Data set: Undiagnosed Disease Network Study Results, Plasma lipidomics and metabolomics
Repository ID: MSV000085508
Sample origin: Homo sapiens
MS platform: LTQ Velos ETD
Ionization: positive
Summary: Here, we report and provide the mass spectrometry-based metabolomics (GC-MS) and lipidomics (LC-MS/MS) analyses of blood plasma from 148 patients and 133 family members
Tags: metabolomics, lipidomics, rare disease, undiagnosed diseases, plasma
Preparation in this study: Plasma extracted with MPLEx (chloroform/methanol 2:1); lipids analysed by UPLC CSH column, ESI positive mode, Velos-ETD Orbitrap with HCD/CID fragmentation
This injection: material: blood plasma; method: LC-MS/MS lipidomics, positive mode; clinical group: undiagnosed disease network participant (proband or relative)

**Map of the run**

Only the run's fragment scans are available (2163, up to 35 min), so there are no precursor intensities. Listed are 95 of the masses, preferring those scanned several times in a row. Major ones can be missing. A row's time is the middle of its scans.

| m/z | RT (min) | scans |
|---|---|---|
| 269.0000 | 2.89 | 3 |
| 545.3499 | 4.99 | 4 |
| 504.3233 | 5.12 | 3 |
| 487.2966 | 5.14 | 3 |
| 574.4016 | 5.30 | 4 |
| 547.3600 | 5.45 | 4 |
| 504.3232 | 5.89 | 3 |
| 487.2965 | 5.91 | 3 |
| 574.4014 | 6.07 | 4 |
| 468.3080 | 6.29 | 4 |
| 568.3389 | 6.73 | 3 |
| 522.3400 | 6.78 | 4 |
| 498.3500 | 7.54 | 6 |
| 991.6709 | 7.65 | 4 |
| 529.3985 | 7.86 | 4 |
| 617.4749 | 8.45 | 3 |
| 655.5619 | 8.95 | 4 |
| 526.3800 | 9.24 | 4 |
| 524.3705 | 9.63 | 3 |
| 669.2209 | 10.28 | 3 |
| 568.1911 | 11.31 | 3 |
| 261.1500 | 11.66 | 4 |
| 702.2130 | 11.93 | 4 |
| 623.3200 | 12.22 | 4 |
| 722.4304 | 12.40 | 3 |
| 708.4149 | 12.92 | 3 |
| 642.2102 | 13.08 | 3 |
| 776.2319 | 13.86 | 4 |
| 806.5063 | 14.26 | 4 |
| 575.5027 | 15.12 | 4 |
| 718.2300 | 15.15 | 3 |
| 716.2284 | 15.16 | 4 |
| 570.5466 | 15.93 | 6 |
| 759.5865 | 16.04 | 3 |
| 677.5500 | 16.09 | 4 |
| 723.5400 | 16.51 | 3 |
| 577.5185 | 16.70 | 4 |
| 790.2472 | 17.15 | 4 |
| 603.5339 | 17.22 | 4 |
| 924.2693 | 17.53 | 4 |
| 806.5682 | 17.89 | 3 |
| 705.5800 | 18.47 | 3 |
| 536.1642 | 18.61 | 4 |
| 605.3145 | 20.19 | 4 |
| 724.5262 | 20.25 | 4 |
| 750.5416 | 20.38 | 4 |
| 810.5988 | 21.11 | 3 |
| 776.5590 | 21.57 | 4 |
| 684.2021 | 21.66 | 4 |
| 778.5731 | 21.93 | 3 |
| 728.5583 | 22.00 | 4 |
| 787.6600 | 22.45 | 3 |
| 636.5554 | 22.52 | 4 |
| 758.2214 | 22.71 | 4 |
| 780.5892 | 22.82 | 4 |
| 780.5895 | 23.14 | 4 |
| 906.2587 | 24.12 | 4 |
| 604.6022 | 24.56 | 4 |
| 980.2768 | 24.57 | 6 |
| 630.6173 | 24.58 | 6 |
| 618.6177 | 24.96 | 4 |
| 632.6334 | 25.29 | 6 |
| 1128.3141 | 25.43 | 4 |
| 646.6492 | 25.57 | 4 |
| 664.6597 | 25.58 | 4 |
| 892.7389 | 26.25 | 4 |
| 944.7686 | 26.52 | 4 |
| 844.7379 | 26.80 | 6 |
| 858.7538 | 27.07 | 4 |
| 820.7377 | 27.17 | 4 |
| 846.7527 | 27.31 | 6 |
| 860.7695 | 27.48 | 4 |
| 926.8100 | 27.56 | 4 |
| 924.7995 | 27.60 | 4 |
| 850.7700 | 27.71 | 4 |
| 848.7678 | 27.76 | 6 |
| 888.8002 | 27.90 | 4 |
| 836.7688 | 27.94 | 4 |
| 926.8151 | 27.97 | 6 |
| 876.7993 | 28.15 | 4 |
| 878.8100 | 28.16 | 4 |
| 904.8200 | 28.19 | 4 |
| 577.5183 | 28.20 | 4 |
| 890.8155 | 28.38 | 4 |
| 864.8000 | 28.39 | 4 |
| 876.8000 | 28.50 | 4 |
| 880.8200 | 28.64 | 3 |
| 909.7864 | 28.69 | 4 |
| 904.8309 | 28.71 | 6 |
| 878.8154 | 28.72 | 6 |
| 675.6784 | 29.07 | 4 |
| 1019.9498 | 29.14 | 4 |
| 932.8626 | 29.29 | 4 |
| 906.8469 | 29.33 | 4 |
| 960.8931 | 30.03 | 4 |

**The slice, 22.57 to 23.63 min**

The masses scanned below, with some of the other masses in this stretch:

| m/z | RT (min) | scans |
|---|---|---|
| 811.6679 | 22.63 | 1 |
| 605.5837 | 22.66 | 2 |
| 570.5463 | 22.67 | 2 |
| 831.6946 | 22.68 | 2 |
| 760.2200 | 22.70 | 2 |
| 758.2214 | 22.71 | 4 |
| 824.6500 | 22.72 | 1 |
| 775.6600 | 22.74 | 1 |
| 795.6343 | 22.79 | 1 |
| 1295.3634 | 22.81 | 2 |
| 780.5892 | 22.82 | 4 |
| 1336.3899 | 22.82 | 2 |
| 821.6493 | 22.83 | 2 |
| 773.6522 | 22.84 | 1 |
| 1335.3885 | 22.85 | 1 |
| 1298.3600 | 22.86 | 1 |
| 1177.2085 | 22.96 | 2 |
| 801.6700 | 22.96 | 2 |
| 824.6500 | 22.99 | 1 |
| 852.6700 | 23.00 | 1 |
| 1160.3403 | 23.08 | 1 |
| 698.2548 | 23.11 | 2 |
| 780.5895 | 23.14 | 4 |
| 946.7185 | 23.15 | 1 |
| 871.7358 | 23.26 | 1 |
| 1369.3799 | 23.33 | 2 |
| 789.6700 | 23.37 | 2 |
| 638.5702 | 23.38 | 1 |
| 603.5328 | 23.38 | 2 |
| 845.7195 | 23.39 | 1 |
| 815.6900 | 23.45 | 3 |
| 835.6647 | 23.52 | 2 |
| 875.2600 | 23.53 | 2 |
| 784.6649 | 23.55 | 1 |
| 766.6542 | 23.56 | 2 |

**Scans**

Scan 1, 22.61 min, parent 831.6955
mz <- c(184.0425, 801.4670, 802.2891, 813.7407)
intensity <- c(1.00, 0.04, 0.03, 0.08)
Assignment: Tentative composition C47H96N2O7P+. This scan alone may not settle the call.

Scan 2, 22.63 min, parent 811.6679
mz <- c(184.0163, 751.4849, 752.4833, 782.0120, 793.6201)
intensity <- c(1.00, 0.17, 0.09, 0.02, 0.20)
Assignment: A weak lead: SM 42:3;O2, C47H91N2O6P, [M+H]+. This scan alone may not settle the call.
Assigned peaks:
- m/z 184.0163 C7H7NO3P+

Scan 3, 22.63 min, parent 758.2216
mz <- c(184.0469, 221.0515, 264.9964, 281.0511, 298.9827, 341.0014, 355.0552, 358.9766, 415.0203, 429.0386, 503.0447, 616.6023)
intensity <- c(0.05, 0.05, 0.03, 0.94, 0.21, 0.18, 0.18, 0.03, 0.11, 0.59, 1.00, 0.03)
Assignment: Reads as siloxane background ion.

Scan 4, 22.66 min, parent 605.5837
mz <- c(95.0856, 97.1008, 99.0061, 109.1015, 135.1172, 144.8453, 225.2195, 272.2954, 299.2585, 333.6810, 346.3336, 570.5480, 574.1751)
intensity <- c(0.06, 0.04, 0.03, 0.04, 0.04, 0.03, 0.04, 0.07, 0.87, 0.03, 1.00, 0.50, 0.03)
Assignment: Reads as inorganic or metal-containing ion. This scan alone may not settle the call.

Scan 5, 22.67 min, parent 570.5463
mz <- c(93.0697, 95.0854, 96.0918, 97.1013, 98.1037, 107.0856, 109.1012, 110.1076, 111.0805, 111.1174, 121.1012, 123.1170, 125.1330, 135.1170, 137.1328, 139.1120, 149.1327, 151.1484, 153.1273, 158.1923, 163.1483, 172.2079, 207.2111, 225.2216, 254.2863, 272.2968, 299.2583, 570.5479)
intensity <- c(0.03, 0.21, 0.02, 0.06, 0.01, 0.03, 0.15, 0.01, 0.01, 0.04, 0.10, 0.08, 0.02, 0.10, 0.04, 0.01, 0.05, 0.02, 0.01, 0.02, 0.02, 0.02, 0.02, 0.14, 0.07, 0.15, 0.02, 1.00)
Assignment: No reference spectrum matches. No confident formula. Low-mass fragments fit 163.1483 C12H19+, 153.1273 C10H17O+, 151.1484 C11H19+, 149.1327 C11H17+, 139.1120 C9H15O+, 137.1328 C10H17+, 135.1170 C10H15+, 125.1330 C9H17+, 123.1170 C9H15+, 121.1012 C9H13+, 111.1174 C8H15+, 111.0805 C7H11O+, 109.1012 C8H13+, 107.0856 C8H11+, 97.1013 C7H13+, 95.0854 C7H11+, 93.0697 C7H9+.

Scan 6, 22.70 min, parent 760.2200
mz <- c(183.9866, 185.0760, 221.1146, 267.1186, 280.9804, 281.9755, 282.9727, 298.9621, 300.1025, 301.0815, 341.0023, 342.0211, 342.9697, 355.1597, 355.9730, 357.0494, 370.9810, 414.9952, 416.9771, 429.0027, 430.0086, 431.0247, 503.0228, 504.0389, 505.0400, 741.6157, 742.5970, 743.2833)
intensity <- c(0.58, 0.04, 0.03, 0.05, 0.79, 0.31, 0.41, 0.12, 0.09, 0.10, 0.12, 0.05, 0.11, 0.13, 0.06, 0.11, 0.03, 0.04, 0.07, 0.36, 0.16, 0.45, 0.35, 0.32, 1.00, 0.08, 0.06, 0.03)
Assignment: Reads as siloxane background ion. This scan alone may not settle the call.

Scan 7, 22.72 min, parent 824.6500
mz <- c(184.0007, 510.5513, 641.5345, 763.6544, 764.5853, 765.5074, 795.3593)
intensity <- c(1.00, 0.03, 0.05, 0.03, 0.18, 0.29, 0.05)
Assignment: C48H91NO7P+; most likely C48H90NO7P as [M+H]+. No structure assigned. This scan alone may not settle the call.
Assigned peaks:
- m/z 184.0007 C3H7NO6P+

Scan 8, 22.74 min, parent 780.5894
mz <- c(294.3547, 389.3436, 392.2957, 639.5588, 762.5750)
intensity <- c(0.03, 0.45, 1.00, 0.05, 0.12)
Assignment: Tentative composition C45H83NO7P+. Class: Glycerophospholipids. This scan alone may not settle the call.
Assigned peaks:
- m/z 392.2957 C27H38NO+

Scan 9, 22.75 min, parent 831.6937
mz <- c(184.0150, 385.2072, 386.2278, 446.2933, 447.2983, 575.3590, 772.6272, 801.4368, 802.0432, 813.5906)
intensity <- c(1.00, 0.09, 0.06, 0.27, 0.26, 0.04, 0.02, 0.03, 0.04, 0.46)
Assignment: C47H96N2O7P+; most likely C47H95N2O7P as [M+H]+. No structure assigned. This scan alone may not settle the call.
Assigned peaks:
- m/z 184.0150 C7H7NO3P+
- m/z 447.2983 C22H44N2O5P+

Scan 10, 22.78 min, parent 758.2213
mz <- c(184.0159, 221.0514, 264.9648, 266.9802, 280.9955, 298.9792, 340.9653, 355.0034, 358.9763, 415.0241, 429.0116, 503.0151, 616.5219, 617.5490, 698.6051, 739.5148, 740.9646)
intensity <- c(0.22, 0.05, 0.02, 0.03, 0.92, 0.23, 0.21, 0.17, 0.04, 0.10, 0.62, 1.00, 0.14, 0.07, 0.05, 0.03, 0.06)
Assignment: Reads as siloxane background ion. This scan alone may not settle the call.

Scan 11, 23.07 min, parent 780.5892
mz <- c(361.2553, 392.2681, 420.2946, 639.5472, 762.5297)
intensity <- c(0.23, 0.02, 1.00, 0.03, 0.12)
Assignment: Tentative composition C45H83NO7P+. This scan alone may not settle the call.

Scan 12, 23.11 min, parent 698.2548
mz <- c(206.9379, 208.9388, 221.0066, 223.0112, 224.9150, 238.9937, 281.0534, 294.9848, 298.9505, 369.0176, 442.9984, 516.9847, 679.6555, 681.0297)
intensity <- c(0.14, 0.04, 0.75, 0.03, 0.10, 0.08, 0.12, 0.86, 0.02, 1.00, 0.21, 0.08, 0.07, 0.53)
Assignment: Reads as siloxane background ion. This scan alone may not settle the call.

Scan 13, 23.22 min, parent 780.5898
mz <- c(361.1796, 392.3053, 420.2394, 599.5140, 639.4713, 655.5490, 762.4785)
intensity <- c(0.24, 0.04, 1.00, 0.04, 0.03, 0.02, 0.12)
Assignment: The ion is C45H83NO7P+. This scan alone may not settle the call.

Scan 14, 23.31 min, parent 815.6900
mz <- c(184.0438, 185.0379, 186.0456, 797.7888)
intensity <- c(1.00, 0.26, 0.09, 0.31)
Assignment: A weak lead: SM 42:2;O2, C47H93N2O6P, [M+H]+. What was isolated is the M+2 isotope of that ion.

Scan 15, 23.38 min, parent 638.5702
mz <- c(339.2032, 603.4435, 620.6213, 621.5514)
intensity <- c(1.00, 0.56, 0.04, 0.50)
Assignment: Tentative composition C39H76NO5+.

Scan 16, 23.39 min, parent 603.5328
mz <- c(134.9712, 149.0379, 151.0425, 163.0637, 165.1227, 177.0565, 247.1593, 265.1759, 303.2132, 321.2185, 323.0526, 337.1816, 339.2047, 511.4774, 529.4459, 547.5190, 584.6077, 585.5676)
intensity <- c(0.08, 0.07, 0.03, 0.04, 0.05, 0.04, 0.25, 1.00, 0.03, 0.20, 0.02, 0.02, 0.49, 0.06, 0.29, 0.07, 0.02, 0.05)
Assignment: The ion is C39H71O4+. This scan alone may not settle the call. Some main peaks are unassigned, so the spectrum may be mixed.

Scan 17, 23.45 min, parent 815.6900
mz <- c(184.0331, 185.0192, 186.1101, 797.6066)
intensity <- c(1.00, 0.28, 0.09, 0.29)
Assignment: Tentative composition C47H94N2O6P+. What was isolated is the M+2 isotope of that ion.

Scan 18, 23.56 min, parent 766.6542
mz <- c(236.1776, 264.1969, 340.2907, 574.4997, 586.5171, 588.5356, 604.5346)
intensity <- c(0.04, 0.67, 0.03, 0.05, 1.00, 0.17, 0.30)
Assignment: C46H88NO7+; most likely C46H89NO8 as [M+H-H2O]+. No structure assigned. This scan alone may not settle the call.
Assigned peaks:
- m/z 264.1969 C16H26NO2+
- m/z 588.5356 C38H70NO3+

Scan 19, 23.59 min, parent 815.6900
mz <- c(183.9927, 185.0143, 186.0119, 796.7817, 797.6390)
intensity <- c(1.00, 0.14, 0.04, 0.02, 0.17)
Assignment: A weak lead: SM 42:2;O2, C47H93N2O6P, [M+H]+. What was isolated is the M+2 isotope of that ion.

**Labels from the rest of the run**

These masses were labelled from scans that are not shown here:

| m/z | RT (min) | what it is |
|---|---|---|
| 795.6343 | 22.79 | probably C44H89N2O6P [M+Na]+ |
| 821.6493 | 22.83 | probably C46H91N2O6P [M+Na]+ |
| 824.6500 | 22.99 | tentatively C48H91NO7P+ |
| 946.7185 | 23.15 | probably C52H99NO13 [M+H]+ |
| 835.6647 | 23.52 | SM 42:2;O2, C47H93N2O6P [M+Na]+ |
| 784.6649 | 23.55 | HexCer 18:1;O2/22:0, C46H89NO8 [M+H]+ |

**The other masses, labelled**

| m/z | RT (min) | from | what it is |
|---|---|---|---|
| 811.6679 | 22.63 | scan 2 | tentatively SM 42:3;O2, C47H91N2O6P [M+H]+ |
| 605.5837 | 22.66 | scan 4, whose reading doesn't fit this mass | no label |
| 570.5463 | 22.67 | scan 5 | no label |
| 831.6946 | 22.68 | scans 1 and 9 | probably C47H95N2O7P [M+H]+ |
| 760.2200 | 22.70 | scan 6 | probably a siloxane background ion |
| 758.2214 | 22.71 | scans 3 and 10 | probably a siloxane background ion |
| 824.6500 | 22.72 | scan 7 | probably C48H90NO7P [M+H]+ |
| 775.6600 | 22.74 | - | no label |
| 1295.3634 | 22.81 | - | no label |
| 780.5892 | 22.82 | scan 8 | tentatively C45H83NO7P+ |
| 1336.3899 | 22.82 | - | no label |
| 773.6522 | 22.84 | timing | probably [M+H]+ of the molecule that gives 795.6343 (C44H89N2O6P) |
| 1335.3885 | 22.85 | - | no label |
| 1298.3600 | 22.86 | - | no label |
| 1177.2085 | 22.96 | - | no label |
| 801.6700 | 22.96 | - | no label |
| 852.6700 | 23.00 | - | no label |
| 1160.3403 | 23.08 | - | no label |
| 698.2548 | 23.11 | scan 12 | probably a siloxane background ion |
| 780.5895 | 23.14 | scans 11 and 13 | tentatively C45H83NO7P+ |
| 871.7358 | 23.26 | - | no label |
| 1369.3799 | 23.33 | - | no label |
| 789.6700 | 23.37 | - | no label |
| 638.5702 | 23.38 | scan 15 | tentatively C39H76NO5+ |
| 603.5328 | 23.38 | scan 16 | probably C39H71O4+ (the spectrum may be mixed) |
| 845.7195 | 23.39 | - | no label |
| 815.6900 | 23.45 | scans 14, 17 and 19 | perhaps an isotope peak of C47H94N2O6P+ |
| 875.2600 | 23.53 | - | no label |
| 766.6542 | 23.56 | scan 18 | probably C46H89NO8 [M+H-H2O]+ |

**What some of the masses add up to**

- At 22.79 min, 2 masses probably come from one molecule, C44H89N2O6P: 795.6343 [M+Na]+ and 773.6522 [M+H]+.